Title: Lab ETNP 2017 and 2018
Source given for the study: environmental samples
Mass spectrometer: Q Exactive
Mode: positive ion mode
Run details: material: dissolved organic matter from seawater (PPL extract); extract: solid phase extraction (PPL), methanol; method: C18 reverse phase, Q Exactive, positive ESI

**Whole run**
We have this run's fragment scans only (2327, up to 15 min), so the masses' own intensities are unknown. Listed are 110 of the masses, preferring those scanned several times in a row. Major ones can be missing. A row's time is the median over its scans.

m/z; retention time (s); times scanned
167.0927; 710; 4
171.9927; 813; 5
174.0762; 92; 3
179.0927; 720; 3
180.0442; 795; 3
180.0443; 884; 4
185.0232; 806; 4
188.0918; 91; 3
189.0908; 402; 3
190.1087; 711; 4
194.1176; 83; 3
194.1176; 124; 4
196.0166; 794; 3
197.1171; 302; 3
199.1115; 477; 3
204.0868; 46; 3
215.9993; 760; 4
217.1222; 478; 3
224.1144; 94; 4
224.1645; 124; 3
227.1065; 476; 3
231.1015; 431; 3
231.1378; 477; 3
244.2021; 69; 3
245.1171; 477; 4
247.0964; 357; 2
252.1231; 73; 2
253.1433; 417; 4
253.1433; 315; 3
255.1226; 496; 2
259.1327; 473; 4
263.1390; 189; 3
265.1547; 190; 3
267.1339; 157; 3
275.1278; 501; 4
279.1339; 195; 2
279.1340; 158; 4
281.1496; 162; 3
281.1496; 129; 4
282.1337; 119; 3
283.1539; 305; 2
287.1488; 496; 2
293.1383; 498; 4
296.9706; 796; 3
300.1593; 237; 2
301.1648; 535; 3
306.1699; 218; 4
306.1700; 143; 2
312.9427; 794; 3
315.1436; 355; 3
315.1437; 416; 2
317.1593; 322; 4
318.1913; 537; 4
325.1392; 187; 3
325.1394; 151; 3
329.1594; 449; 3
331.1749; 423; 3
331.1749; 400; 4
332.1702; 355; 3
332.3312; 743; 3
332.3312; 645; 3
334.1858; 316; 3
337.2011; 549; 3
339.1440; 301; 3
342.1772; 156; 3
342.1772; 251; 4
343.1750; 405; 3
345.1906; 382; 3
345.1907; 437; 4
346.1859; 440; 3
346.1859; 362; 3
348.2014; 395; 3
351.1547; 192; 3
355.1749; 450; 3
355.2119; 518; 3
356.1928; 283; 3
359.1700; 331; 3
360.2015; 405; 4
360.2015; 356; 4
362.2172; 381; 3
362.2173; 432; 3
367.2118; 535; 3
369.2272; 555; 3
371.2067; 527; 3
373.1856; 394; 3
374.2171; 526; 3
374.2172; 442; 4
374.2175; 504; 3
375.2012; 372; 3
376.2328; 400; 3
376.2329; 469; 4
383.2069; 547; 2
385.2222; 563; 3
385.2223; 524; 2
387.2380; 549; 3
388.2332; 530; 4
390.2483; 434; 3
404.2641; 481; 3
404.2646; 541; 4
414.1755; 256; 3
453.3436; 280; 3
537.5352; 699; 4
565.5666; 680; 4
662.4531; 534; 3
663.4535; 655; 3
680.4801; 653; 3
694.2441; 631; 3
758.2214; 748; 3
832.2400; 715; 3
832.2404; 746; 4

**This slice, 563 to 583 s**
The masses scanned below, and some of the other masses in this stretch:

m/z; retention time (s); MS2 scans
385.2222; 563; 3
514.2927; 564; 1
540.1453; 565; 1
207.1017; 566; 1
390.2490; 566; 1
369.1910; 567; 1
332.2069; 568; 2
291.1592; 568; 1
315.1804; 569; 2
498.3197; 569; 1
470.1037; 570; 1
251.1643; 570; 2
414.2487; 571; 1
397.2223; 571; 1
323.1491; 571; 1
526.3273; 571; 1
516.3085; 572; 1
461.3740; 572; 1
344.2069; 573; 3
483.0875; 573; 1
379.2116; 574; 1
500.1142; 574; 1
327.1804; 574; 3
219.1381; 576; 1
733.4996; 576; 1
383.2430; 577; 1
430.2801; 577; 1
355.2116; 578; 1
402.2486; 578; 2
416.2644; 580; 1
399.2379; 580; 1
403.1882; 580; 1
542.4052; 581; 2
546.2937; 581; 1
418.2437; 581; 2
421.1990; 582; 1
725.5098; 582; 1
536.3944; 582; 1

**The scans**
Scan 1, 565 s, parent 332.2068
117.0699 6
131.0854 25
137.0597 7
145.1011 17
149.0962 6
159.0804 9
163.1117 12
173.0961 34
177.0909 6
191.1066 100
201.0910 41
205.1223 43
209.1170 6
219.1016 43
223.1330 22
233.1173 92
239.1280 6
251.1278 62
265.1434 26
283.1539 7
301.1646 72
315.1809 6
C16H30NO6+; most likely C16H26O6 as [M+NH4]+. No structure assigned.
Fragment ions:
117.0699 = C9H9+
131.0854 = C10H11+
137.0597 = C8H9O2+
145.1011 = C11H13+
149.0962 = C10H13O+
159.0804 = C11H11O+
163.1117 = C11H15O+
173.0961 = C12H13O+
177.0909 = C11H13O2+
201.0910 = C13H13O2+
205.1223 = C13H17O2+
219.1016 = C13H15O3+
223.1330 = C13H19O3+
233.1173 = C14H17O3+
239.1280 = C13H19O4+
251.1278 = C14H19O4+
265.1434 = C15H21O4+
283.1539 = C15H23O5+
301.1646 = C15H25O6+ (CH5N lost)
315.1809 = C16H27O6+ (NH3 lost)

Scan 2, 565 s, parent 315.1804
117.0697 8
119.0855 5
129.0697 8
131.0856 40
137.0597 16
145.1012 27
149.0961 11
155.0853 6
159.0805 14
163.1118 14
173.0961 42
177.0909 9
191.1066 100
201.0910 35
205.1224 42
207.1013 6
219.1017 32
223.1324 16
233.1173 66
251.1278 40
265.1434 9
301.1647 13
Appears at about the same time as scan 1, and the two masses fit one molecule, C16H26O6, as [M+NH4]+ there and [M+H]+ here. So this ion is probably C16H27O6+.
Fragment ions:
117.0697 = C9H9+
119.0855 = C9H11+
129.0697 = C10H9+
131.0856 = C10H11+
137.0597 = C8H9O2+
145.1012 = C11H13+
149.0961 = C10H13O+
155.0853 = C12H11+
159.0805 = C11H11O+
163.1118 = C11H15O+
173.0961 = C12H13O+
201.0910 = C13H13O2+
205.1224 = C13H17O2+
219.1017 = C13H15O3+
223.1324 = C13H19O3+ (C3H8O3 lost)
233.1173 = C14H17O3+
251.1278 = C14H19O4+
265.1434 = C15H21O4+
301.1647 = C15H25O6+ (CH2 lost)

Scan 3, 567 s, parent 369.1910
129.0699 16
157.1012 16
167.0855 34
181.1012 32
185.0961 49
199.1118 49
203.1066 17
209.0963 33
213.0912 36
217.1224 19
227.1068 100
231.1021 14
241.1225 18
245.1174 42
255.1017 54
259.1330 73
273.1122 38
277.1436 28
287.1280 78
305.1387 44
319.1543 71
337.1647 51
C19H29O7+; most likely C19H28O7 as [M+H]+. No structure assigned.
Fragment ions:
129.0699 = C10H9+
157.1012 = C12H13+
167.0855 = C13H11+
181.1012 = C14H13+
185.0961 = C13H13O+
199.1118 = C14H15O+
203.1066 = C13H15O2+
217.1224 = C14H17O2+
241.1225 = C16H17O2+
255.1017 = C16H15O3+
259.1330 = C16H19O3+
273.1122 = C16H17O4+
277.1436 = C16H21O4+ (C3H8O3 lost)
287.1280 = C17H19O4+
305.1387 = C17H21O5+
319.1543 = C18H23O5+
337.1647 = C18H25O6+ (CH4O lost)

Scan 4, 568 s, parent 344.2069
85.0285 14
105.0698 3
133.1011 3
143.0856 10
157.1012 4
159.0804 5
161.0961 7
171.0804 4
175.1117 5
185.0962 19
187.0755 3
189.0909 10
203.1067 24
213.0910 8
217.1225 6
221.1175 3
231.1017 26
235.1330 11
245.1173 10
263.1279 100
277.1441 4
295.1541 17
C17H30NO6+; most likely C17H26O6 as [M+NH4]+. No structure assigned.
Fragment ions:
85.0285 = C4H5O2+
143.0856 = C11H11+
159.0804 = C11H11O+
161.0961 = C11H13O+
175.1117 = C12H15O+
185.0962 = C13H13O+
189.0909 = C12H13O2+
213.0910 = C14H13O2+
217.1225 = C14H17O2+
231.1017 = C14H15O3+
235.1330 = C14H19O3+
245.1173 = C15H17O3+
263.1279 = C15H19O4+
277.1441 = C16H21O4+
295.1541 = C16H23O5+

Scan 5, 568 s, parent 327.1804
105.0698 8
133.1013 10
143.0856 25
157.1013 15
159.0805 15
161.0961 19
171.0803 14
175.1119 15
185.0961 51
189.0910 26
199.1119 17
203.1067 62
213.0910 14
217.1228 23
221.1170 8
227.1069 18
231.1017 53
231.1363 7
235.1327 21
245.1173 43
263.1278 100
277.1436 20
C17H27O6+; most likely C17H26O6 as [M+H]+. No structure assigned.
Fragment ions:
105.0698 = C8H9+
133.1013 = C10H13+
143.0856 = C11H11+
157.1013 = C12H13+
159.0805 = C11H11O+
161.0961 = C11H13O+
171.0803 = C12H11O+
175.1119 = C12H15O+
199.1119 = C14H15O+
213.0910 = C14H13O2+
217.1228 = C14H17O2+
221.1170 = C13H17O3+
227.1069 = C15H15O2+
231.1017 = C14H15O3+
235.1327 = C14H19O3+ (C3H8O3 lost)
245.1173 = C15H17O3+
263.1278 = C15H19O4+
277.1436 = C16H21O4+

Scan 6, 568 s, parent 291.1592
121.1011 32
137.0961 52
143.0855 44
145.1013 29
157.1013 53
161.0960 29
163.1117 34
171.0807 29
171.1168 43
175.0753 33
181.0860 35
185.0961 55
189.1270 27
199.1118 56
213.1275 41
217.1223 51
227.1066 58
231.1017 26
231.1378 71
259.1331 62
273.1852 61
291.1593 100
Ion formula C17H23O4+; adduct and structure open.
Fragment ions:
121.1011 = C9H13+
137.0961 = C9H13O+
143.0855 = C11H11+
145.1013 = C11H13+
157.1013 = C12H13+
161.0960 = C11H13O+
163.1117 = C11H15O+
171.0807 = C12H11O+
171.1168 = C13H15+
175.0753 = C11H11O2+
181.0860 = C10H13O3+
185.0961 = C13H13O+
189.1270 = C13H17O+
199.1118 = C14H15O+ (C3H8O3 lost)
213.1275 = C15H17O+ (C2H6O3 lost)
217.1223 = C14H17O2+ (C3H6O2 lost)
227.1066 = C15H15O2+
231.1017 = C14H15O3+ (C3H8O lost)
231.1378 = C15H19O2+ (C2H4O2 lost)
259.1331 = C16H19O3+ (CH4O lost)
291.1593 = precursor

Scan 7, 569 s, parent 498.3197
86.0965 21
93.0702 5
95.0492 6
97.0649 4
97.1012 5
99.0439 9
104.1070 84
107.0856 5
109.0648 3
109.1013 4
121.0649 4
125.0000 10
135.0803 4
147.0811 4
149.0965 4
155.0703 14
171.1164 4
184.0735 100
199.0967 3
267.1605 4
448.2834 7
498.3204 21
C23H49NO8P+; most likely C23H48NO8P as [M+H]+. No structure assigned. Class: Glycerophospholipids.
Fragment ions:
86.0965 = C5H12N+
93.0702 = C7H9+
95.0492 = C6H7O+
97.1012 = C7H13+
99.0439 = C5H7O2+
104.1070 = C5H14NO+
107.0856 = C8H11+
125.0000 = C2H6O4P+
135.0803 = C9H11O+
155.0703 = C8H11O3+
184.0735 = C5H15NO4P+
448.2834 = C22H43NO6P+
498.3204 = precursor

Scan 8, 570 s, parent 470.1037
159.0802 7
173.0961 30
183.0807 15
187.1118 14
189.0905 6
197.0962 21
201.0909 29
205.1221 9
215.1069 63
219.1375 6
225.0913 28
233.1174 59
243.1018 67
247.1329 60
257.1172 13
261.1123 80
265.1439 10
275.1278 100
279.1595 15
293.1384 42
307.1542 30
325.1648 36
Probably not a sample metabolite as such: calcium adduct ion, CaC18H26N2O8S+.

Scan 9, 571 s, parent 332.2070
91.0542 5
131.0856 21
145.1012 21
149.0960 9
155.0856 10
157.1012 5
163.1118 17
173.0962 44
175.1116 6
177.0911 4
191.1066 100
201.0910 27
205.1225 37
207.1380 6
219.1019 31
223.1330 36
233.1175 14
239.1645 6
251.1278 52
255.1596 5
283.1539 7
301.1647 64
C16H30NO6+; most likely C16H26O6 as [M+NH4]+. No structure assigned.
Fragment ions:
91.0542 = C7H7+
131.0856 = C10H11+
145.1012 = C11H13+
149.0960 = C10H13O+
155.0856 = C12H11+
157.1012 = C12H13+
163.1118 = C11H15O+
173.0962 = C12H13O+
175.1116 = C12H15O+
177.0911 = C11H13O2+
201.0910 = C13H13O2+
205.1225 = C13H17O2+
207.1380 = C13H19O2+
219.1019 = C13H15O3+
223.1330 = C13H19O3+
233.1175 = C14H17O3+
239.1645 = C14H23O3+ (C2H7NO3 lost)
251.1278 = C14H19O4+
255.1596 = C14H23O4+ (C2H7NO2 lost)
283.1539 = C15H23O5+
301.1647 = C15H25O6+ (CH5N lost)

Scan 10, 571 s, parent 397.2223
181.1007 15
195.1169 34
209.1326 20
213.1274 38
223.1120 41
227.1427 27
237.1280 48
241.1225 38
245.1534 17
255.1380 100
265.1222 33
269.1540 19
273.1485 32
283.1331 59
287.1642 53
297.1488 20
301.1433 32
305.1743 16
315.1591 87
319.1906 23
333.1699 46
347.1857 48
Probably not a sample metabolite as such: calcium adduct ion, CaC15H37N2O7+.

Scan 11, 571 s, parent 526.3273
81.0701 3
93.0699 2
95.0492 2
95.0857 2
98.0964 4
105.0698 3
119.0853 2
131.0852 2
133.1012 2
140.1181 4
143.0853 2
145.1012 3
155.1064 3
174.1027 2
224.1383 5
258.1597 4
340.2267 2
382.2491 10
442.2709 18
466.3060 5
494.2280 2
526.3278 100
Ion formula C30H44N3O5+; adduct and structure open.
Fragment ions:
81.0701 = C6H9+
93.0699 = C7H9+
95.0492 = C6H7O+
95.0857 = C7H11+
98.0964 = C6H12N+
105.0698 = C8H9+
119.0853 = C9H11+
131.0852 = C10H11+
133.1012 = C10H13+
140.1181 = C7H14N3+
143.0853 = C11H11+
145.1012 = C11H13+
155.1064 = C9H15O2+
174.1027 = C10H12N3+
258.1597 = C15H20N3O+
340.2267 = C22H30NO2+
382.2491 = C23H32N3O2+
442.2709 = C25H36N3O4+ (C5H8O lost)
466.3060 = C28H40N3O3+ (C2H4O2 lost)
526.3278 = precursor

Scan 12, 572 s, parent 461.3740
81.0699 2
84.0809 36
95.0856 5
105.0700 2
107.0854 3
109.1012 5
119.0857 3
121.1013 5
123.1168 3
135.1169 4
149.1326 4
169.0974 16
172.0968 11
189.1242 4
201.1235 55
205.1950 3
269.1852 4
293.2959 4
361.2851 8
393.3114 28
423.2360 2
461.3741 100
C28H49N2O3+; most likely C28H48N2O3 as [M+H]+. No structure assigned.
Fragment ions:
81.0699 = C6H9+
84.0809 = C5H10N+
95.0856 = C7H11+
107.0854 = C8H11+
109.1012 = C8H13+
119.0857 = C9H11+
121.1013 = C9H13+
123.1168 = C9H15+
135.1169 = C10H15+
149.1326 = C11H17+
169.0974 = C8H13N2O2+
172.0968 = C8H14NO3+
189.1242 = C8H17N2O3+
201.1235 = C9H17N2O3+
205.1950 = C15H25+
269.1852 = C14H25N2O3+
293.2959 = C19H37N2+
361.2851 = C22H37N2O2+
393.3114 = C23H41N2O3+ (C5H8 lost)
461.3741 = precursor

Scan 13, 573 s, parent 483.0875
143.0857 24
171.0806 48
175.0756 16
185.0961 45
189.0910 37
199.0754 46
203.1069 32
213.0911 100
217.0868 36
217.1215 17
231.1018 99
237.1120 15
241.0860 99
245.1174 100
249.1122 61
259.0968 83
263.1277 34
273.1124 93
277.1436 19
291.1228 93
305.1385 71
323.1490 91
Low-mass fragments fit 143.0857 C11H11+. Candidate ion formulas, none certain: C23H24KO7S+ 0.12.

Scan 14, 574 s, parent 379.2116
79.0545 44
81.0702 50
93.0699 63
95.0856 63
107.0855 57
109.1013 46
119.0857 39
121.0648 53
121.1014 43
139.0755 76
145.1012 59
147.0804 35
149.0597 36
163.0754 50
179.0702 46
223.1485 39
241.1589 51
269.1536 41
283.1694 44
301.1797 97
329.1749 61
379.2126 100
C21H31O6+; most likely C21H30O6 as [M+H]+. No structure assigned.
Fragment ions:
79.0545 = C6H7+
81.0702 = C6H9+
93.0699 = C7H9+
95.0856 = C7H11+
107.0855 = C8H11+
109.1013 = C8H13+
119.0857 = C9H11+
121.0648 = C8H9O+
121.1014 = C9H13+
139.0755 = C8H11O2+
145.1012 = C11H13+
147.0804 = C10H11O+
149.0597 = C9H9O2+
163.0754 = C10H11O2+
179.0702 = C10H11O3+
241.1589 = C17H21O+
269.1536 = C18H21O2+
283.1694 = C19H23O2+
301.1797 = C19H25O3+ (C2H6O3 lost)
329.1749 = C20H25O4+
379.2126 = precursor

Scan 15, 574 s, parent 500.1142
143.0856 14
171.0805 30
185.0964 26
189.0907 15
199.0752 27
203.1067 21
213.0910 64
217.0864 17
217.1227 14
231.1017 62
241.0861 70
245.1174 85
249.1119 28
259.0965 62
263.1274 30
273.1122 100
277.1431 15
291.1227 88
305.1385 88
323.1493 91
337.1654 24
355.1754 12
Low-mass fragments fit 143.0856 C11H11+.

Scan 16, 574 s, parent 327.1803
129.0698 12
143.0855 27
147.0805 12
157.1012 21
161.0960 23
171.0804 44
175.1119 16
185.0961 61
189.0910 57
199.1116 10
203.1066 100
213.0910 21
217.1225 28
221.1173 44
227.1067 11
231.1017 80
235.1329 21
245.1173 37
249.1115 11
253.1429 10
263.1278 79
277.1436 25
C17H27O6+; most likely C17H26O6 as [M+H]+. No structure assigned.
Fragment ions:
129.0698 = C10H9+
143.0855 = C11H11+
147.0805 = C10H11O+
157.1012 = C12H13+
161.0960 = C11H13O+
171.0804 = C12H11O+
175.1119 = C12H15O+
199.1116 = C14H15O+
213.0910 = C14H13O2+
217.1225 = C14H17O2+
221.1173 = C13H17O3+
227.1067 = C15H15O2+
231.1017 = C14H15O3+
235.1329 = C14H19O3+ (C3H8O3 lost)
245.1173 = C15H17O3+
249.1115 = C14H17O4+
253.1429 = C14H21O4+ (C3H6O2 lost)
263.1278 = C15H19O4+
277.1436 = C16H21O4+

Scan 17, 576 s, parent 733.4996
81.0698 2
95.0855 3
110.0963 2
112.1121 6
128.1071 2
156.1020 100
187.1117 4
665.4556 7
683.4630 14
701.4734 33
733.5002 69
Mass differences fit CH4O to 701.4734. Candidate ion formulas, none certain: C41H69N2O9+ 0.54. If C41H69N2O9+: assigned ions: 701.4734 C40H65N2O8+, 683.4630 C40H63N2O7+, 156.1020 C8H14NO2+, 112.1121 C7H14N+.

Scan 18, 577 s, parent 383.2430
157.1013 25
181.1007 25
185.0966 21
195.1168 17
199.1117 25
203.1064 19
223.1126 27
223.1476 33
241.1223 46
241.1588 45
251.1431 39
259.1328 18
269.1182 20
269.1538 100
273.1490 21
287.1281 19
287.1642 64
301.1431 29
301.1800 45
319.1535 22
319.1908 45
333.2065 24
Ion formula probably C21H35O6+.
Fragment ions:
157.1013 = C12H13+
181.1007 = C14H13+
185.0966 = C13H13O+
195.1168 = C15H15+
199.1117 = C14H15O+
203.1064 = C13H15O2+
251.1431 = C18H19O+
269.1538 = C18H21O2+
287.1642 = C18H23O3+
301.1800 = C19H25O3+
319.1908 = C19H27O4+
333.2065 = C20H29O4+

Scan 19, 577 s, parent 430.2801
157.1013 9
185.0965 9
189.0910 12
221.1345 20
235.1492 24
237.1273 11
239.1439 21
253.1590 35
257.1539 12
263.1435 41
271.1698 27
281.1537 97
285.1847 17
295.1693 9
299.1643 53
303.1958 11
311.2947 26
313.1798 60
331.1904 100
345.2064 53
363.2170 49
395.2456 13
C22H40NO7+; most likely C22H36O7 as [M+NH4]+. No structure assigned.
Fragment ions:
157.1013 = C12H13+
185.0965 = C13H13O+
189.0910 = C12H13O2+
235.1492 = C18H19+
285.1847 = C19H25O2+
299.1643 = C19H23O3+
303.1958 = C19H27O3+
311.2947 = C20H39O2+
313.1798 = C20H25O3+
331.1904 = C20H27O4+
345.2064 = C21H29O4+
363.2170 = C21H31O5+

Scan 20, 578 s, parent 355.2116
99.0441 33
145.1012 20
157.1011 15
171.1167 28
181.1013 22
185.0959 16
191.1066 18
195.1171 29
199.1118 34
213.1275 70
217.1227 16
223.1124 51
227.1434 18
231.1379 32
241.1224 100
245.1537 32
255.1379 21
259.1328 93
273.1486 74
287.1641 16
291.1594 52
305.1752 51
C19H31O6+; most likely C19H30O6 as [M+H]+. No structure assigned.
Fragment ions:
99.0441 = C5H7O2+
145.1012 = C11H13+
157.1011 = C12H13+
171.1167 = C13H15+
181.1013 = C14H13+
185.0959 = C13H13O+
191.1066 = C12H15O2+
195.1171 = C15H15+
223.1124 = C16H15O+
227.1434 = C16H19O+
241.1224 = C16H17O2+
245.1537 = C16H21O2+
255.1379 = C17H19O2+
259.1328 = C16H19O3+
273.1486 = C17H21O3+
287.1641 = C18H23O3+
291.1594 = C17H23O4+
305.1752 = C18H25O4+

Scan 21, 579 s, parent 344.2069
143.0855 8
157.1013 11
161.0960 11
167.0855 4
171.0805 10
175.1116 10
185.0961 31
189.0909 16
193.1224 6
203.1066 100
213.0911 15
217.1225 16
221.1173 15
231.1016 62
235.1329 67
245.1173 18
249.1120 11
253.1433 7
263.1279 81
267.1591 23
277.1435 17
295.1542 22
C17H30NO6+; most likely C17H26O6 as [M+NH4]+. No structure assigned.
Fragment ions:
143.0855 = C11H11+
157.1013 = C12H13+
161.0960 = C11H13O+
171.0805 = C12H11O+
175.1116 = C12H15O+
185.0961 = C13H13O+
189.0909 = C12H13O2+
193.1224 = C12H17O2+
213.0911 = C14H13O2+
217.1225 = C14H17O2+
231.1016 = C14H15O3+
235.1329 = C14H19O3+
245.1173 = C15H17O3+
249.1120 = C14H17O4+
253.1433 = C14H21O4+ (C3H9NO2 lost)
263.1279 = C15H19O4+
267.1591 = C15H23O4+ (C2H7NO2 lost)
277.1435 = C16H21O4+
295.1542 = C16H23O5+

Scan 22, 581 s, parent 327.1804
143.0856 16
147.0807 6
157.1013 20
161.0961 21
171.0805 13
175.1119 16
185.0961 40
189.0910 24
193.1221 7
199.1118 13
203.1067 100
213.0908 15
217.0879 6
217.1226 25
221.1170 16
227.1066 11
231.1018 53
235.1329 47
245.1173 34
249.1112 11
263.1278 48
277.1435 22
C17H27O6+; most likely C17H26O6 as [M+H]+. No structure assigned.
Fragment ions:
143.0856 = C11H11+
147.0807 = C10H11O+
157.1013 = C12H13+
161.0961 = C11H13O+
171.0805 = C12H11O+
175.1119 = C12H15O+
193.1221 = C12H17O2+
199.1118 = C14H15O+
213.0908 = C14H13O2+
217.1226 = C14H17O2+
221.1170 = C13H17O3+
227.1066 = C15H15O2+
231.1018 = C14H15O3+
235.1329 = C14H19O3+ (C3H8O3 lost)
245.1173 = C15H17O3+
249.1112 = C14H17O4+
263.1278 = C15H19O4+
277.1435 = C16H21O4+

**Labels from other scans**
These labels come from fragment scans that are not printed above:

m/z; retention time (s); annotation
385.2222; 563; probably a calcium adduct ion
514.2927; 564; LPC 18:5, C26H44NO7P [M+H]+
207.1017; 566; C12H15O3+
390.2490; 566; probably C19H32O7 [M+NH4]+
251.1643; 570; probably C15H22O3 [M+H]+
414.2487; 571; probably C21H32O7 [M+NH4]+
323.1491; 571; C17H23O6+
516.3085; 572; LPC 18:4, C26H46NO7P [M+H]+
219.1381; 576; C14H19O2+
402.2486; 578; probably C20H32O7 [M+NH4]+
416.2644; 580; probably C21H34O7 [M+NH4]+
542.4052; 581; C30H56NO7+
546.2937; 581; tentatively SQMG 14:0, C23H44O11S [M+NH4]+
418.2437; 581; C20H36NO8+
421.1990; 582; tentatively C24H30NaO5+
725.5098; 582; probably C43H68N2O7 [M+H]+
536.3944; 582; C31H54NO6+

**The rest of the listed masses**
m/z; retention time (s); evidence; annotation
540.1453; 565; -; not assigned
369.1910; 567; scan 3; probably C19H28O7 [M+H]+
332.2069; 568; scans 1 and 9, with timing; probably [M+NH4]+ of the molecule that gives 315.1804 (C16H26O6)
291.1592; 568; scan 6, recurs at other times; C17H23O4+ (perhaps background, or a peak's tail)
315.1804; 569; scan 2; probably C16H26O6 [M+H]+
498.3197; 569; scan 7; probably C23H48NO8P [M+H]+
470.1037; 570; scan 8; probably a calcium adduct ion
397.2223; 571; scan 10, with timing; probably [M+H]+ of the molecule that gives 414.2487 (C21H32O7)
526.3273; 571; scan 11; C30H44N3O5+
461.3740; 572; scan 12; probably C28H48N2O3 [M+H]+
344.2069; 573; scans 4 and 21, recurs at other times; probably C17H26O6 [M+NH4]+ (perhaps background, or a peak's tail)
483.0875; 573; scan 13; not assigned
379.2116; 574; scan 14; probably C21H30O6 [M+H]+
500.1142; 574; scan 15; not assigned
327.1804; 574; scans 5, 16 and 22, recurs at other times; probably C17H26O6 [M+H]+ (perhaps background, or a peak's tail)
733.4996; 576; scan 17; not assigned
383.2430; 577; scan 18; tentatively C21H35O6+
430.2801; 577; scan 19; probably C22H36O7 [M+NH4]+
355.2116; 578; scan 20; probably C19H30O6 [M+H]+
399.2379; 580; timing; probably [M+H]+ of the molecule that gives 416.2644 (C21H34O7)
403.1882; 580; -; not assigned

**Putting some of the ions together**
- At 569 s, 2 masses probably come from one molecule, C16H26O6: 315.1804 [M+H]+ and 332.2069 [M+NH4]+.
- At 571 s, 2 masses probably come from one molecule, C21H32O7: 414.2487 [M+NH4]+ and 397.2223 [M+H]+.
- At 580 s, 2 masses probably come from one molecule, C21H34O7: 416.2644 [M+NH4]+ and 399.2379 [M+H]+.